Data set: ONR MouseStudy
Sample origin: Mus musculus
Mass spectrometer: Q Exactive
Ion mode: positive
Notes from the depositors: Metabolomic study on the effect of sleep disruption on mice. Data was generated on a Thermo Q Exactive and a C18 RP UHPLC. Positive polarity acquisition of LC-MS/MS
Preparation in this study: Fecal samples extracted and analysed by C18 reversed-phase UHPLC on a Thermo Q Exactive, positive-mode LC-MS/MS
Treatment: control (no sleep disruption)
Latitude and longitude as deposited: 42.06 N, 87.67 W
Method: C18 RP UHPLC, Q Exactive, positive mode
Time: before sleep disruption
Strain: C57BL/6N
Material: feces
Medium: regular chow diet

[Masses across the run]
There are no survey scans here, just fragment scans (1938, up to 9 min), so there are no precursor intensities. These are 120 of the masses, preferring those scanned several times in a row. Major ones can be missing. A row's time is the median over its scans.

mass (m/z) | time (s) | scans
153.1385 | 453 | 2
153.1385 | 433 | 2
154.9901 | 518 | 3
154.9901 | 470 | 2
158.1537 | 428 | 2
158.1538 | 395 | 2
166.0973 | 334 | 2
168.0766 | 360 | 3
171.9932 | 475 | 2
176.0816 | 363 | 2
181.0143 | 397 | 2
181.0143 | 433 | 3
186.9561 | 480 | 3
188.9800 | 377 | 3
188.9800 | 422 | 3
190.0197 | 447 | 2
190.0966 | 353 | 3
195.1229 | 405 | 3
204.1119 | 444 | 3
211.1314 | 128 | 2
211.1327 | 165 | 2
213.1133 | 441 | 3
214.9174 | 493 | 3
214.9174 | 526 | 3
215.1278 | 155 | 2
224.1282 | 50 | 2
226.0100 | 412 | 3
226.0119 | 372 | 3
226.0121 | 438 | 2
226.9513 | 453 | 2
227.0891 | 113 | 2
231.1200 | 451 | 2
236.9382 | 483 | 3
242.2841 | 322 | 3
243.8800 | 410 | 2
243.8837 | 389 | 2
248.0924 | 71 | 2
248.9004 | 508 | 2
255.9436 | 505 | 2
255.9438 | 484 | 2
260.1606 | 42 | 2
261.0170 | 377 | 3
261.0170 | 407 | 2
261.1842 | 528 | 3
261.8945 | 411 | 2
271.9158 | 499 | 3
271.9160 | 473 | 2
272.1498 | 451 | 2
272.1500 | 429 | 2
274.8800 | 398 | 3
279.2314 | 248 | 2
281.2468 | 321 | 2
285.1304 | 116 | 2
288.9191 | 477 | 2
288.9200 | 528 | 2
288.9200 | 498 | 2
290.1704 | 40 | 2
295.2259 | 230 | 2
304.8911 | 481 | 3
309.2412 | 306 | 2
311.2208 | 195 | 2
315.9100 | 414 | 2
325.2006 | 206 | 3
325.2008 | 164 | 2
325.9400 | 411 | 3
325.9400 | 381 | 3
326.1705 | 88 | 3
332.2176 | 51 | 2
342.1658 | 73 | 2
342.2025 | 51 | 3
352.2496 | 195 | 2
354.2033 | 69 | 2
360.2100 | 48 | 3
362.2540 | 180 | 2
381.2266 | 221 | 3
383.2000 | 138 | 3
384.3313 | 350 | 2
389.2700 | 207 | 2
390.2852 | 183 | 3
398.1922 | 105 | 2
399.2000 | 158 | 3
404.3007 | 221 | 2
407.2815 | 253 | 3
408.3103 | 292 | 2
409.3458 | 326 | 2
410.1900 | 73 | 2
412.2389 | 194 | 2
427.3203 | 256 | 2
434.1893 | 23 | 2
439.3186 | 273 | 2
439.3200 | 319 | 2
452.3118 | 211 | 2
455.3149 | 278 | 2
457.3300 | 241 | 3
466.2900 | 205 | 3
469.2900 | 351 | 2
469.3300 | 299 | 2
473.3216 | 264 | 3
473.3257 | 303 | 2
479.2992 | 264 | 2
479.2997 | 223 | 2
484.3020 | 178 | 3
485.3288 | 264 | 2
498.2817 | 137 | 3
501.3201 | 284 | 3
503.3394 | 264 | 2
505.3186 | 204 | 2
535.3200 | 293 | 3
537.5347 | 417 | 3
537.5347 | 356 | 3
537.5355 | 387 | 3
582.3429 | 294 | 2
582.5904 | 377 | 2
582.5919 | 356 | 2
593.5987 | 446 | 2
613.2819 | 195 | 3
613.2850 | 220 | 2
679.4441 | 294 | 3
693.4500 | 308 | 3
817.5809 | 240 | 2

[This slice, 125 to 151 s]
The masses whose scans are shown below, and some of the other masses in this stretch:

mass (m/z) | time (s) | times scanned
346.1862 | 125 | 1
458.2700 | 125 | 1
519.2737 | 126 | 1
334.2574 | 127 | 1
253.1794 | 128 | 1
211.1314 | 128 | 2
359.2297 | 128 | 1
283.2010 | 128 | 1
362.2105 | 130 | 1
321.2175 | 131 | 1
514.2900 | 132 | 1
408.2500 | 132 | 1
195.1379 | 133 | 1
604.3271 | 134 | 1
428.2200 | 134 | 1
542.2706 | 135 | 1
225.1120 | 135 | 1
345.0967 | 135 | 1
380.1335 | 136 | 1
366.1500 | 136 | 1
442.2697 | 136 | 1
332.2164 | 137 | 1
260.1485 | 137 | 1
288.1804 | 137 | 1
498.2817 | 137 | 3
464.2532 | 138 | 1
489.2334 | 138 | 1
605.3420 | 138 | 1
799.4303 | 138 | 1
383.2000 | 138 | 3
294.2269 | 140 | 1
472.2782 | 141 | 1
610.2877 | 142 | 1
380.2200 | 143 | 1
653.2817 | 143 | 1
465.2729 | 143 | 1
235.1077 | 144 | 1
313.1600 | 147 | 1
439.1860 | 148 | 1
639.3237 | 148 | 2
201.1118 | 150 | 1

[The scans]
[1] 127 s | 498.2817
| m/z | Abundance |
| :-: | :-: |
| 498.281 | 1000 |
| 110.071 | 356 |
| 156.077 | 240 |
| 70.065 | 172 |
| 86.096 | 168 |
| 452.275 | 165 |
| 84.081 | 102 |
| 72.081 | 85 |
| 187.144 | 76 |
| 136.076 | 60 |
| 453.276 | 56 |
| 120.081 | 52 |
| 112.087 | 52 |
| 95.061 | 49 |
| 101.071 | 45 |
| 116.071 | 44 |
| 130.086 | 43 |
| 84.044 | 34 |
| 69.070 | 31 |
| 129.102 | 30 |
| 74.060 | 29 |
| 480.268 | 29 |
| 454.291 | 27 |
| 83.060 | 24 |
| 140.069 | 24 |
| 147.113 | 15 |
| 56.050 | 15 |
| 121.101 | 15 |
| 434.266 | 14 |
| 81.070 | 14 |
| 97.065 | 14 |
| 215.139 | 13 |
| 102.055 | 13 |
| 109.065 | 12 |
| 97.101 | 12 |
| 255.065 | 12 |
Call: Precursor loses CH2O2 to 452.275. Low-mass fragments fit 120.081 C8H10N+, 116.071 C5H10NO2+, 101.071 C4H9N2O+, 95.061 C5H7N2+, 86.096 C5H12N+, 84.081 C5H10N+, 84.044 C4H6NO+, 83.060 C4H7N2+, 74.060 C3H8NO+, 72.081 C4H10N+, 70.065 C4H8N+, 69.070 C5H9+. Candidate ion formulas, none certain: C24H40N3O8+, score 0.36; C25H44N3O3S2+, score 0.11.

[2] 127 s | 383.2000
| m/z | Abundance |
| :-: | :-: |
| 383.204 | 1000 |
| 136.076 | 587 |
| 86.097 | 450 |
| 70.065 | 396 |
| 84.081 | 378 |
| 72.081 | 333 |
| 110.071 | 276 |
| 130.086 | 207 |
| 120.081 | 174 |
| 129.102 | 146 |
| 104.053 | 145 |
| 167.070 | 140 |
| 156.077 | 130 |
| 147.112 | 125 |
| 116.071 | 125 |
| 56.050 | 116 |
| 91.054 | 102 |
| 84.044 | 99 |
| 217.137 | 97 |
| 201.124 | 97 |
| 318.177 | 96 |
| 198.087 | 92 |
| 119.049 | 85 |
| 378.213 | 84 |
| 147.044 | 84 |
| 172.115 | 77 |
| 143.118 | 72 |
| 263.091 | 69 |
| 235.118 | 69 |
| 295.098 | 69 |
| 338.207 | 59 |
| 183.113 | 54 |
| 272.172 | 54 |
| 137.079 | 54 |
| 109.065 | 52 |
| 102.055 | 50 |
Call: Low-mass fragments fit 147.112 C6H15N2O2+, 120.081 C8H10N+, 116.071 C5H10NO2+, 102.055 C4H8NO2+, 91.054 C7H7+, 86.097 C5H12N+, 84.081 C5H10N+, 84.044 C4H6NO+, 72.081 C4H10N+, 70.065 C4H8N+, 56.050 C3H6N+. Candidate ion formulas, none certain: C19H31N2O4S+, score 0.17.

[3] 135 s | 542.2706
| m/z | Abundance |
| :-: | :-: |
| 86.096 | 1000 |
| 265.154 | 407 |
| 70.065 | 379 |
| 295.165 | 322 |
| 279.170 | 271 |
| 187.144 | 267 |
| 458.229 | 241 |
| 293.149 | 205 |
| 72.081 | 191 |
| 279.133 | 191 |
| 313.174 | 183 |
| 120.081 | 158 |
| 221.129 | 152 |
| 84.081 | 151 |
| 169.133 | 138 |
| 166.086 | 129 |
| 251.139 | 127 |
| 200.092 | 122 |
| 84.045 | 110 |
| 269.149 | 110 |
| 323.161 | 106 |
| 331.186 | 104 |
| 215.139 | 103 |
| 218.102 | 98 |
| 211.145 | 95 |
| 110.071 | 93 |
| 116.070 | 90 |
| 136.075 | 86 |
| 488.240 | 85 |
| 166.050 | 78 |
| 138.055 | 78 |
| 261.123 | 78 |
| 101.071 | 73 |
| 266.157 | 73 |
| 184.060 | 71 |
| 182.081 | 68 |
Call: Likely formula C25H39N3O10 ([M+H]+, ion C25H40N3O10+). Class: Carboxylic acids and derivatives.
Assigned peaks:
70.065 C4H8N+
72.081 C4H10N+
84.045 C4H6NO+
84.081 C5H10N+
86.096 C5H12N+
101.071 C4H9N2O+
110.071 C5H8N3+
116.070 C5H10NO2+
120.081 C8H10N+
136.075 C8H10NO+
138.055 C7H8NO2+
166.050 C8H8NO3+
166.086 C9H12NO2+
169.133 C9H17N2O+
182.081 C9H12NO3+
184.060 C8H10NO4+
187.144 C9H19N2O2+
200.092 C9H14NO4+
211.145 C11H19N2O2+
215.139 C10H19N2O3+
218.102 C9H16NO5+
221.129 C12H17N2O2+
251.139 C13H19N2O3+
261.123 C14H17N2O3+
265.154 C14H21N2O3+
269.149 C13H21N2O4+
279.133 C14H19N2O4+
279.170 C15H23N2O3+
293.149 C15H21N2O4+
295.165 C15H23N2O4+
313.174 C15H25N2O5+
323.161 C16H23N2O5+
331.186 C15H27N2O6+
458.229 C24H32N3O6+
488.240 C25H34N3O7+
Possible structures for C25H39N3O10 [M+H]+ (probability):
CC(C)CC(NC(=O)C(NCC(=O)C(O)C(O)C(O)CO)C(C)O)C(=O)NC(Cc1ccccc1)C(=O)O (in silico) 16%
CCC(C)C(NC(=O)C(NCC(=O)C(O)C(O)C(O)CO)C(C)O)C(=O)NC(Cc1ccccc1)C(=O)O (in silico) 3%
not listed 81%

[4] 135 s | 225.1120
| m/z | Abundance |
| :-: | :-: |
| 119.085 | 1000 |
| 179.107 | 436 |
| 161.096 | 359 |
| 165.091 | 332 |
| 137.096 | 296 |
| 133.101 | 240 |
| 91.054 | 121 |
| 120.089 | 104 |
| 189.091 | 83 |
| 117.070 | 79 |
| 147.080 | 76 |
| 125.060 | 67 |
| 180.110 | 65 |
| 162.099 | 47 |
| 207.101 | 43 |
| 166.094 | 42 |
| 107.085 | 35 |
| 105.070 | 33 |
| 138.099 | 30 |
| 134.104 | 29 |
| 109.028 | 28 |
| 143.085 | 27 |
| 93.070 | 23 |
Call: The ion is C12H17O4+.
Assigned peaks:
91.054 C7H7+
117.070 C9H9+
119.085 C9H11+
125.060 C7H9O2+
137.096 C9H13O+
147.080 C10H11O+
161.096 C11H13O+
165.091 C10H13O2+
179.107 C11H15O2+
189.091 C12H13O2+
207.101 C12H15O3+

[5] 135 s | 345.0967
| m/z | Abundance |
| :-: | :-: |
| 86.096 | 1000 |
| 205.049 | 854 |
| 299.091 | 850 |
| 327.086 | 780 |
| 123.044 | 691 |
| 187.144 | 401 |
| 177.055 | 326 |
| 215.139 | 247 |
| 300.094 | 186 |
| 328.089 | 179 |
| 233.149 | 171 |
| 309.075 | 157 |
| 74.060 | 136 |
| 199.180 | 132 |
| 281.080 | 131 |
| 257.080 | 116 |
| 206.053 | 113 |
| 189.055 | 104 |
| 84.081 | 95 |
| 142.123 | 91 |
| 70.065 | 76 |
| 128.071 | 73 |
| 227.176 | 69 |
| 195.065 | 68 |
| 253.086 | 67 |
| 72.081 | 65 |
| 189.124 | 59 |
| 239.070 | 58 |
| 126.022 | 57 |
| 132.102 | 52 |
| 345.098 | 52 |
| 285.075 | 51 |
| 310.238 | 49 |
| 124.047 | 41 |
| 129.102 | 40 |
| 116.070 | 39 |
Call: Precursor loses H2O to 327.086, 2 H2O to 309.075, CH2O2 to 299.091, CH2O2 + H2O to 281.080. Low-mass fragments fit 86.096 C5H12N+, 84.081 C5H10N+, 74.060 C3H8NO+, 72.081 C4H10N+, 70.065 C4H8N+. Candidate ion formulas, none certain: C16H19ClN2NaO3+, score 0.11.

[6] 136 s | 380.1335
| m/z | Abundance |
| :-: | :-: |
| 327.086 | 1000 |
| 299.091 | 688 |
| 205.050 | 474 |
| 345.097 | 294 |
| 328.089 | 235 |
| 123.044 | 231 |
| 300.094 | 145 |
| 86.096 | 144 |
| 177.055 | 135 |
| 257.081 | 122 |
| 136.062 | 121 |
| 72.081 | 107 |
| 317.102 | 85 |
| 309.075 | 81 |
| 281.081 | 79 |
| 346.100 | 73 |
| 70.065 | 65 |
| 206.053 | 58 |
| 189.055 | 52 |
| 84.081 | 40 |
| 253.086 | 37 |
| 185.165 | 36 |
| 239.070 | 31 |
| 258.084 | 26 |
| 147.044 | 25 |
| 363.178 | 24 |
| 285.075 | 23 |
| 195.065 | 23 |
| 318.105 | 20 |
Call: Likely formula C18H18O8 ([M+NH4]+, ion C18H22NO8+).
Assigned peaks:
123.044 C7H7O2+
177.055 C10H9O3+
189.055 C11H9O3+
205.050 C11H9O4+
257.081 C15H13O4+
281.081 C17H13O4+
299.091 C17H15O5+
309.075 C18H13O5+
317.102 C17H17O6+
327.086 C18H15O6+
345.097 C18H17O7+
Possible structures for C18H18O8 [M+NH4]+ (probability):
2,3-bis[(3,4-dihydroxyphenyl)methyl]butanedioic acid, O=C(O)C(Cc1ccc(O)c(O)c1)C(Cc1ccc(O)c(O)c1)C(=O)O 24%
2,2-bis[(3,4-dihydroxyphenyl)methyl]butanedioic acid, O=C(O)CC(Cc1ccc(O)c(O)c1)(Cc1ccc(O)c(O)c1)C(=O)O 4%
not listed 72%

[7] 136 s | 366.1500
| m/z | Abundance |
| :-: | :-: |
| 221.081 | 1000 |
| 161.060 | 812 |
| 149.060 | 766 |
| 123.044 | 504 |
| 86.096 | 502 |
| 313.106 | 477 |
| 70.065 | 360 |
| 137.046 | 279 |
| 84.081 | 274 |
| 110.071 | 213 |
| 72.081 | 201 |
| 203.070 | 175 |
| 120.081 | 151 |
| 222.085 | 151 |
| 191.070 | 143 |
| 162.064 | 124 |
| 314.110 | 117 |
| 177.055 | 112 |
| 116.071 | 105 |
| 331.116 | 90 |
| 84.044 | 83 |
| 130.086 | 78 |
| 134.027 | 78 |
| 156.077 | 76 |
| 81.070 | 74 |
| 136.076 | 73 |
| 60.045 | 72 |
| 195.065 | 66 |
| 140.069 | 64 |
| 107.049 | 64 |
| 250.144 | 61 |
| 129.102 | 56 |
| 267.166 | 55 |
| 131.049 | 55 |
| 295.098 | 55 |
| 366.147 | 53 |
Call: Reads as calcium adduct ion (CaC13H30N2O5S+).

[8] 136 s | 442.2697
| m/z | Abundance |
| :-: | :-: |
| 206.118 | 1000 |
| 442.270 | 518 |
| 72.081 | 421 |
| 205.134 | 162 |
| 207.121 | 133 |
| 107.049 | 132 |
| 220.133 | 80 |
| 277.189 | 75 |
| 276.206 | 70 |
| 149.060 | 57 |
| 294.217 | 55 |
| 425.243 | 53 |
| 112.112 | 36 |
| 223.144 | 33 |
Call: Likely formula C25H35N3O4 ([M+H]+, ion C25H36N3O4+). Class: Phenols.
Assigned peaks:
72.081 C4H10N+
107.049 C7H7O+
149.060 C9H9O2+
205.134 C12H17N2O+
206.118 C12H16NO2+
220.133 C13H18NO2+
276.206 C16H26N3O+
294.217 C16H28N3O2+
425.243 C25H33N2O4+
442.270 C25H36N3O4+ (precursor)
Possible structures for C25H35N3O4 [M+H]+ (probability):
NCCCCN(CCCNC(=O)CCc1ccc(O)cc1)C(=O)CCc1ccc(O)cc1 (in silico) 17%
O=C(CCc1ccc(O)cc1)NCCCCNCCCNC(=O)CCc1ccc(O)cc1 (in silico) 3%
not listed 80%

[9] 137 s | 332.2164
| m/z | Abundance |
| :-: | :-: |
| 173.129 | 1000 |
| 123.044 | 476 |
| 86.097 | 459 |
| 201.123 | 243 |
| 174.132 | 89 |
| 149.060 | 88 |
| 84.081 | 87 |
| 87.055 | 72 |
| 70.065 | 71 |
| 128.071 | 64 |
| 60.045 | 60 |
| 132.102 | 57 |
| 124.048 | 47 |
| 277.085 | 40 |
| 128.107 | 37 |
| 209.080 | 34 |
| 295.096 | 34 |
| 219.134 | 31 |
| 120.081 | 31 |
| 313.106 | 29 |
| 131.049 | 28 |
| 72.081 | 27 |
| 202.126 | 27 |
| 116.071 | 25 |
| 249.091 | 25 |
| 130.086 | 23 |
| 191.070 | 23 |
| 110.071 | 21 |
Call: Likely formula C15H29N3O5 ([M+H]+, ion C15H30N3O5+).
Assigned peaks:
60.045 C2H6NO+
70.065 C4H8N+
84.081 C5H10N+
86.097 C5H12N+
87.055 C3H7N2O+
123.044 C7H7O2+
128.071 C6H10NO2+
132.102 C6H14NO2+
149.060 C9H9O2+
173.129 C8H17N2O2+
201.123 C9H17N2O3+
Possible structures for C15H29N3O5 [M+H]+ (probability):
Ser-Ile-Ile, CCC(C)C(NC(=O)C(NC(=O)C(N)CO)C(C)CC)C(=O)O 16%
Ser-Ile-Leu, CCC(C)C(NC(=O)C(N)CO)C(=O)NC(CC(C)C)C(=O)O 10%
Ser-Leu-Leu, CC(C)CC(NC(=O)C(CC(C)C)NC(=O)C(N)CO)C(=O)O 4%
Ser-Leu-Ile, CCC(C)C(NC(=O)C(CC(C)C)NC(=O)C(N)CO)C(=O)O 4%
not listed 66%

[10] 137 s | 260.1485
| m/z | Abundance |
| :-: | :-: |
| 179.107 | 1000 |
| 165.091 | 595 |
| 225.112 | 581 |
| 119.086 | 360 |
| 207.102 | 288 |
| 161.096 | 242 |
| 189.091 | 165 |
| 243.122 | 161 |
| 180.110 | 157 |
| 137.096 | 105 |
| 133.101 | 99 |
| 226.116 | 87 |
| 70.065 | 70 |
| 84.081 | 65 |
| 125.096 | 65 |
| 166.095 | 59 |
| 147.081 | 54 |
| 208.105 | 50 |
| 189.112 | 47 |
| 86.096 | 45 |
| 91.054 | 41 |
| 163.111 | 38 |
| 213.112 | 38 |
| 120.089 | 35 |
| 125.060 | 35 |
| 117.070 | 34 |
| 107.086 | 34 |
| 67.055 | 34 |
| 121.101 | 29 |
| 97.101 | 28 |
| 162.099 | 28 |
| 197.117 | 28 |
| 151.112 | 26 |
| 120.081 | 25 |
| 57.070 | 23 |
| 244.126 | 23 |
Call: Likely formula C12H18O5 ([M+NH4]+, ion C12H22NO5+).
Assigned peaks:
91.054 C7H7+
119.086 C9H11+
125.096 C8H13O+
137.096 C9H13O+
147.081 C10H11O+
161.096 C11H13O+
165.091 C10H13O2+
179.107 C11H15O2+
189.091 C12H13O2+
189.112 C9H17O4+
207.102 C12H15O3+
225.112 C12H17O4+
243.122 C12H19O5+

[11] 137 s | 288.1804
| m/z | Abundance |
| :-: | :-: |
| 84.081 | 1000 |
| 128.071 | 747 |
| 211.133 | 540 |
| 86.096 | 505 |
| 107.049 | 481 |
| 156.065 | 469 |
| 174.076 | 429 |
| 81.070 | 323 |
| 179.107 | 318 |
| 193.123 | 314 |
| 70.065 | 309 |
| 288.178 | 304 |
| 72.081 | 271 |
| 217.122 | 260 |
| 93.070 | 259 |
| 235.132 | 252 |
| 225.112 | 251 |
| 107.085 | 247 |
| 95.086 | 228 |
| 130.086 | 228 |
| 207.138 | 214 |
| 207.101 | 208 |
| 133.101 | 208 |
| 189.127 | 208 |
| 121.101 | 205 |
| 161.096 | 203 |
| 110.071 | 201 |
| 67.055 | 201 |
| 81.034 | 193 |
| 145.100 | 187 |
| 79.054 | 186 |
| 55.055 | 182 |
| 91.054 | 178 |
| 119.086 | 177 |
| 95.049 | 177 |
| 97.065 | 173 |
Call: Best ion formula, uncertain: C14H26NO5+.
Assigned peaks:
55.055 C4H7+
67.055 C5H7+
70.065 C4H8N+
72.081 C4H10N+
79.054 C6H7+
81.034 C5H5O+
81.070 C6H9+
84.081 C5H10N+
86.096 C5H12N+
91.054 C7H7+
93.070 C7H9+
95.049 C6H7O+
95.086 C7H11+
97.065 C6H9O+
107.049 C7H7O+
107.085 C8H11+
119.086 C9H11+
128.071 C6H10NO2+
130.086 C6H12NO2+
145.100 C11H13+
156.065 C7H10NO3+
161.096 C11H13O+
174.076 C7H12NO4+
179.107 C11H15O2+
189.127 C13H17O+
193.123 C12H17O2+
207.101 C12H15O3+
207.138 C13H19O2+
211.133 C12H19O3+
217.122 C14H17O2+
225.112 C12H17O4+
235.132 C14H19O3+
288.178 C14H26NO5+ (precursor)

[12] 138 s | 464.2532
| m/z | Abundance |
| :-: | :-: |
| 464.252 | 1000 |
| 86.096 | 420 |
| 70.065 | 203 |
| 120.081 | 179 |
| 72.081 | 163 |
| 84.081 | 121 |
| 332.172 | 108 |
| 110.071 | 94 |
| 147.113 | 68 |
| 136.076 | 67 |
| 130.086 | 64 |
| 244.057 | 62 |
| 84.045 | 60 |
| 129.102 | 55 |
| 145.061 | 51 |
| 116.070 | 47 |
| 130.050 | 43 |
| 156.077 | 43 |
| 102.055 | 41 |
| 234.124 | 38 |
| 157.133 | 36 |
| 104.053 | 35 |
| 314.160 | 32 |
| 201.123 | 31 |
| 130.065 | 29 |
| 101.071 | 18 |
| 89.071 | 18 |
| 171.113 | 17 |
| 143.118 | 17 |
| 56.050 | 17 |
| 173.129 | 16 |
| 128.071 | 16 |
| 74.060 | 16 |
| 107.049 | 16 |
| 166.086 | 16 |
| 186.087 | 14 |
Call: Elutes with scan 8, and together they fit one molecule, C25H35N3O4, as [M+H]+ there and [M+Na]+ here. Without that clue: Best ion formula, uncertain: C22H34N5O6+. A better scan would help confirm this.
Assigned peaks:
70.065 C4H8N+
72.081 C4H10N+
84.045 C4H6NO+
84.081 C5H10N+
86.096 C5H12N+
89.071 C3H9N2O+
101.071 C4H9N2O+
102.055 C4H8NO2+
110.071 C5H8N3+
116.070 C5H10NO2+
120.081 C8H10N+
129.102 C6H13N2O+
130.050 C5H8NO3+
130.065 C9H8N+
130.086 C6H12NO2+
136.076 C8H10NO+
143.118 C7H15N2O+
145.061 C5H9N2O3+
147.113 C6H15N2O2+
156.077 C6H10N3O2+
157.133 C8H17N2O+
171.113 C8H15N2O2+
201.123 C9H17N2O3+
234.124 C12H16N3O2+
244.057 C8H10N3O6+
332.172 C16H22N5O3+
464.252 C22H34N5O6+ (precursor)

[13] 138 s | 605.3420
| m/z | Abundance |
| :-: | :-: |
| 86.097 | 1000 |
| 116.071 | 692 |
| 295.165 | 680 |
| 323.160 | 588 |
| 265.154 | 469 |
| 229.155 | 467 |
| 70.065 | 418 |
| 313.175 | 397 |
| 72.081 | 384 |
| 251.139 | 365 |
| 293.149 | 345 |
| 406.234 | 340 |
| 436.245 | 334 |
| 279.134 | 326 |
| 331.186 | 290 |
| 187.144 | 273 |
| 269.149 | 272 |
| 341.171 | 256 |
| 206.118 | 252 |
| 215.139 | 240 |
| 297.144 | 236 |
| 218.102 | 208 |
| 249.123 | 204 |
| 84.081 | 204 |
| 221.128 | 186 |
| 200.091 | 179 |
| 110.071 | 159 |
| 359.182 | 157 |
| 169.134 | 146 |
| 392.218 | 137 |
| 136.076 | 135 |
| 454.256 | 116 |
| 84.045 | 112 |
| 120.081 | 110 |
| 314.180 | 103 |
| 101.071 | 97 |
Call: Likely formula C27H48N4O11 ([M+H]+, ion C27H49N4O11+).
Assigned peaks:
70.065 C4H8N+
72.081 C4H10N+
84.045 C4H6NO+
84.081 C5H10N+
86.097 C5H12N+
101.071 C4H9N2O+
110.071 C5H8N3+
116.071 C5H10NO2+
120.081 C8H10N+
136.076 C8H10NO+
169.134 C9H17N2O+
187.144 C9H19N2O2+
200.091 C9H14NO4+
206.118 C12H16NO2+
215.139 C10H19N2O3+
218.102 C9H16NO5+
221.128 C12H17N2O2+
229.155 C11H21N2O3+
249.123 C13H17N2O3+
251.139 C13H19N2O3+
265.154 C14H21N2O3+
269.149 C13H21N2O4+
279.134 C14H19N2O4+
293.149 C15H21N2O4+
295.165 C15H23N2O4+
297.144 C14H21N2O5+
313.175 C15H25N2O5+
323.160 C16H23N2O5+
331.186 C15H27N2O6+
341.171 C16H25N2O6+
359.182 C16H27N2O7+
406.234 C23H34O6+•
436.245 C24H36O7+•
454.256 C22H36N3O7+

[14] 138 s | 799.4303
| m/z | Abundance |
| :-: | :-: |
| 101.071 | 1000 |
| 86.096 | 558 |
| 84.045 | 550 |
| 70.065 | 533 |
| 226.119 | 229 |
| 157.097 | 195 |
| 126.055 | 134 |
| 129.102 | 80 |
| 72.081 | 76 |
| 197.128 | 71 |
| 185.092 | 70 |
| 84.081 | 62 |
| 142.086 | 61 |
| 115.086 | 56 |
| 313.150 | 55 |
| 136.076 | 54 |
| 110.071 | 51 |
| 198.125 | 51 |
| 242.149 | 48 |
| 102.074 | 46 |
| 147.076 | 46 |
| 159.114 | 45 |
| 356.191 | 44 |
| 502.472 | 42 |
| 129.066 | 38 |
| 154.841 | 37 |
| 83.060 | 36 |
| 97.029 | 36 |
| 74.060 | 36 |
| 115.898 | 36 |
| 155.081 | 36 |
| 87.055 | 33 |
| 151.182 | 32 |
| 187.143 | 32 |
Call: Likely formula C34H58N10O12 ([M+H]+, ion C34H59N10O12+).
Assigned peaks:
70.065 C4H8N+
72.081 C4H10N+
84.045 C4H6NO+
84.081 C5H10N+
86.096 C5H12N+
101.071 C4H9N2O+
110.071 C5H8N3+
115.086 C5H11N2O+
126.055 C6H8NO2+
129.102 C6H13N2O+
136.076 C8H10NO+
142.086 C7H12NO2+
147.076 C5H11N2O3+
157.097 C7H13N2O2+
185.092 C8H13N2O3+
197.128 C10H17N2O2+
226.119 C10H16N3O3+
242.149 C11H20N3O3+

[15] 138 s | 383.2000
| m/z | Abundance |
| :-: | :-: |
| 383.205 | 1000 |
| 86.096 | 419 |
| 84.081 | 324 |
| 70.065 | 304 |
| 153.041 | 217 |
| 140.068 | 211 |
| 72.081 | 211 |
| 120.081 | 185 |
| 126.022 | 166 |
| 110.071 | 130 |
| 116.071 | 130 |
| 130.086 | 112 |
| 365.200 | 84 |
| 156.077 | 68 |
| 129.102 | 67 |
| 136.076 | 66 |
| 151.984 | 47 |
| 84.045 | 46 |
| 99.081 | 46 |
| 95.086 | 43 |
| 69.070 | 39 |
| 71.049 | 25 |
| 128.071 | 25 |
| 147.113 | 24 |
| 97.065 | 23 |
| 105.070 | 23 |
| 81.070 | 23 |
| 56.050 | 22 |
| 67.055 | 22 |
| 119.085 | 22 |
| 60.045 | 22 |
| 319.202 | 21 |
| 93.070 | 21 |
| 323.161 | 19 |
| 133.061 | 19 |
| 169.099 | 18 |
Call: Low-mass fragments fit 120.081 C8H10N+, 119.085 C9H11+, 116.071 C5H10NO2+, 105.070 C8H9+, 95.086 C7H11+, 86.096 C5H12N+, 84.081 C5H10N+, 84.045 C4H6NO+, 81.070 C6H9+, 72.081 C4H10N+, 71.049 C4H7O+, 70.065 C4H8N+, 69.070 C5H9+, 67.055 C5H7+, 60.045 C2H6NO+, 56.050 C3H6N+.

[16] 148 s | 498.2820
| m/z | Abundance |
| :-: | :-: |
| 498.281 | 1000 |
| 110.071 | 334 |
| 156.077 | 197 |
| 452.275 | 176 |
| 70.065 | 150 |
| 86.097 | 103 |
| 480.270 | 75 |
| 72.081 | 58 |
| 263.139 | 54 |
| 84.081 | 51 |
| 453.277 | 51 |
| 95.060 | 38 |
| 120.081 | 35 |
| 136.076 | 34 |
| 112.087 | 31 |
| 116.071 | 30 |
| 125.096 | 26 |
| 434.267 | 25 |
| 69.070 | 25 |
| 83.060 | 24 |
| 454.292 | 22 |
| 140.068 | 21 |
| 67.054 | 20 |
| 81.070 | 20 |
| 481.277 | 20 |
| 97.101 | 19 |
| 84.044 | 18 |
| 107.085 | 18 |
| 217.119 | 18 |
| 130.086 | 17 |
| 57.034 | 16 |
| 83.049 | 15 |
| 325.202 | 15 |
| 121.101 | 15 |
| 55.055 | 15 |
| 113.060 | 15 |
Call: Best ion formula, uncertain: C22H45NO9P+. This spectrum alone may not be enough to confirm it.
Assigned peaks:
55.055 C4H7+
57.034 C3H5O+
67.054 C5H7+
69.070 C5H9+
70.065 C4H8N+
72.081 C4H10N+
81.070 C6H9+
83.049 C5H7O+
84.044 C4H6NO+
84.081 C5H10N+
86.097 C5H12N+
97.101 C7H13+
107.085 C8H11+
113.060 C6H9O2+
116.071 C5H10NO2+
120.081 C8H10N+
125.096 C8H13O+
130.086 C6H12NO2+
136.076 C8H10NO+
434.267 C21H41NO6P+
452.275 C21H43NO7P+
454.292 C21H45NO7P+
480.270 C22H43NO8P+
498.281 C22H45NO9P+ (precursor)

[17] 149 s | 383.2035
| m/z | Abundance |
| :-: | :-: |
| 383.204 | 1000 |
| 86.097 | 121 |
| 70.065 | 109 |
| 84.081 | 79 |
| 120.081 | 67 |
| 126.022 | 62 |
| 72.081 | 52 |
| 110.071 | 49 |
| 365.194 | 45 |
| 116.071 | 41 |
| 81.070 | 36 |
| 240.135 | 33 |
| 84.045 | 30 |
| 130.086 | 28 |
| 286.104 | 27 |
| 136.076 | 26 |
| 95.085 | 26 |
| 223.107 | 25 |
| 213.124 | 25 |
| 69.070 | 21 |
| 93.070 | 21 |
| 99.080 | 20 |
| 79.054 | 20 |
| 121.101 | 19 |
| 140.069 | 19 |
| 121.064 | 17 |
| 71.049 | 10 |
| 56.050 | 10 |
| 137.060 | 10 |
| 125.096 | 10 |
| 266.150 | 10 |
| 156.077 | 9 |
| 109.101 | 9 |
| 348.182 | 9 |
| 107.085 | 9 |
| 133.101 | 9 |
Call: Precursor loses H2O to 365.194. Low-mass fragments fit 120.081 C8H10N+, 116.071 C5H10NO2+, 109.101 C8H13+, 107.085 C8H11+, 95.085 C7H11+, 93.070 C7H9+, 86.097 C5H12N+, 84.081 C5H10N+, 84.045 C4H6NO+, 81.070 C6H9+, 79.054 C6H7+, 72.081 C4H10N+, 71.049 C4H7O+, 70.065 C4H8N+, 69.070 C5H9+, 56.050 C3H6N+.

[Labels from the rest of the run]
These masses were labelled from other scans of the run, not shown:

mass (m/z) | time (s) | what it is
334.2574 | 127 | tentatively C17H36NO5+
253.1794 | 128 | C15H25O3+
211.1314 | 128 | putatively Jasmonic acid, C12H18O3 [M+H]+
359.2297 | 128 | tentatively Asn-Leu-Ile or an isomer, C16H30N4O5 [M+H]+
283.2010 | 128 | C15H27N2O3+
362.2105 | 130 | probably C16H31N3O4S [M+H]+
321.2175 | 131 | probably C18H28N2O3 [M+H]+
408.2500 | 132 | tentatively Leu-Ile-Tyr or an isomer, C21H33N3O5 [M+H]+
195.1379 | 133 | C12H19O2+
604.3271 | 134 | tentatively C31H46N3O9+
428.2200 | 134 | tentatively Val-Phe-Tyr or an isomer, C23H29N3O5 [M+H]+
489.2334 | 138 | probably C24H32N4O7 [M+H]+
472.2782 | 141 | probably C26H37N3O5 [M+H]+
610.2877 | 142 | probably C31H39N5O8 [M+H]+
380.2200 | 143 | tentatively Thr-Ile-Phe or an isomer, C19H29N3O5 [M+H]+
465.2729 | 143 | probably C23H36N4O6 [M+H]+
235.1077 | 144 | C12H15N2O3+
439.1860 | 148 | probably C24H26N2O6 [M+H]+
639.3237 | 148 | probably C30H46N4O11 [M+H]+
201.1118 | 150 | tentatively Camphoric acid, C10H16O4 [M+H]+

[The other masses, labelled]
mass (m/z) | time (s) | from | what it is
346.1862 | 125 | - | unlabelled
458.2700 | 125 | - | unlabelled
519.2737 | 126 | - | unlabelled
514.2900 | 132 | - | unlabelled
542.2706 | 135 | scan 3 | probably C25H39N3O10 [M+H]+
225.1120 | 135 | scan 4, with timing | probably [M+H-H2O]+ of the molecule that gives 260.1485 (C12H18O5)
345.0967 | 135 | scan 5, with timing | probably [M+H-H2O]+ of the molecule that gives 380.1335 (C18H18O8)
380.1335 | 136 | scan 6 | probably C18H18O8 [M+NH4]+
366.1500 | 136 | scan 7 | probably a calcium adduct ion
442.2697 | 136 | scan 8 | probably C25H35N3O4 [M+H]+
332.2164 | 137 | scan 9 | probably C15H29N3O5 [M+H]+
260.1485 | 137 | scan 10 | probably C12H18O5 [M+NH4]+
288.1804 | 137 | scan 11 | tentatively C14H26NO5+
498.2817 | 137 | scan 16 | tentatively C22H45NO9P+
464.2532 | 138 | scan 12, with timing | tentatively C22H34N5O6+, though it may just be [M+Na]+ of the molecule that gives 442.2697 (C25H35N3O4)
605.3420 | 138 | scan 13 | probably C27H48N4O11 [M+H]+
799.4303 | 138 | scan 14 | probably C34H58N10O12 [M+H]+
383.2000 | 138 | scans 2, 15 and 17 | unlabelled
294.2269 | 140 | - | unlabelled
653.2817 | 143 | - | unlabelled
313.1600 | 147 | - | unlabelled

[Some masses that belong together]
- At 136 s, 2 masses probably come from one molecule, C18H18O8: 380.1335 [M+NH4]+ and 345.0967 [M+H-H2O]+.
- At 137 s, 2 masses probably come from one molecule, C12H18O5: 260.1485 [M+NH4]+ and 225.1120 [M+H-H2O]+.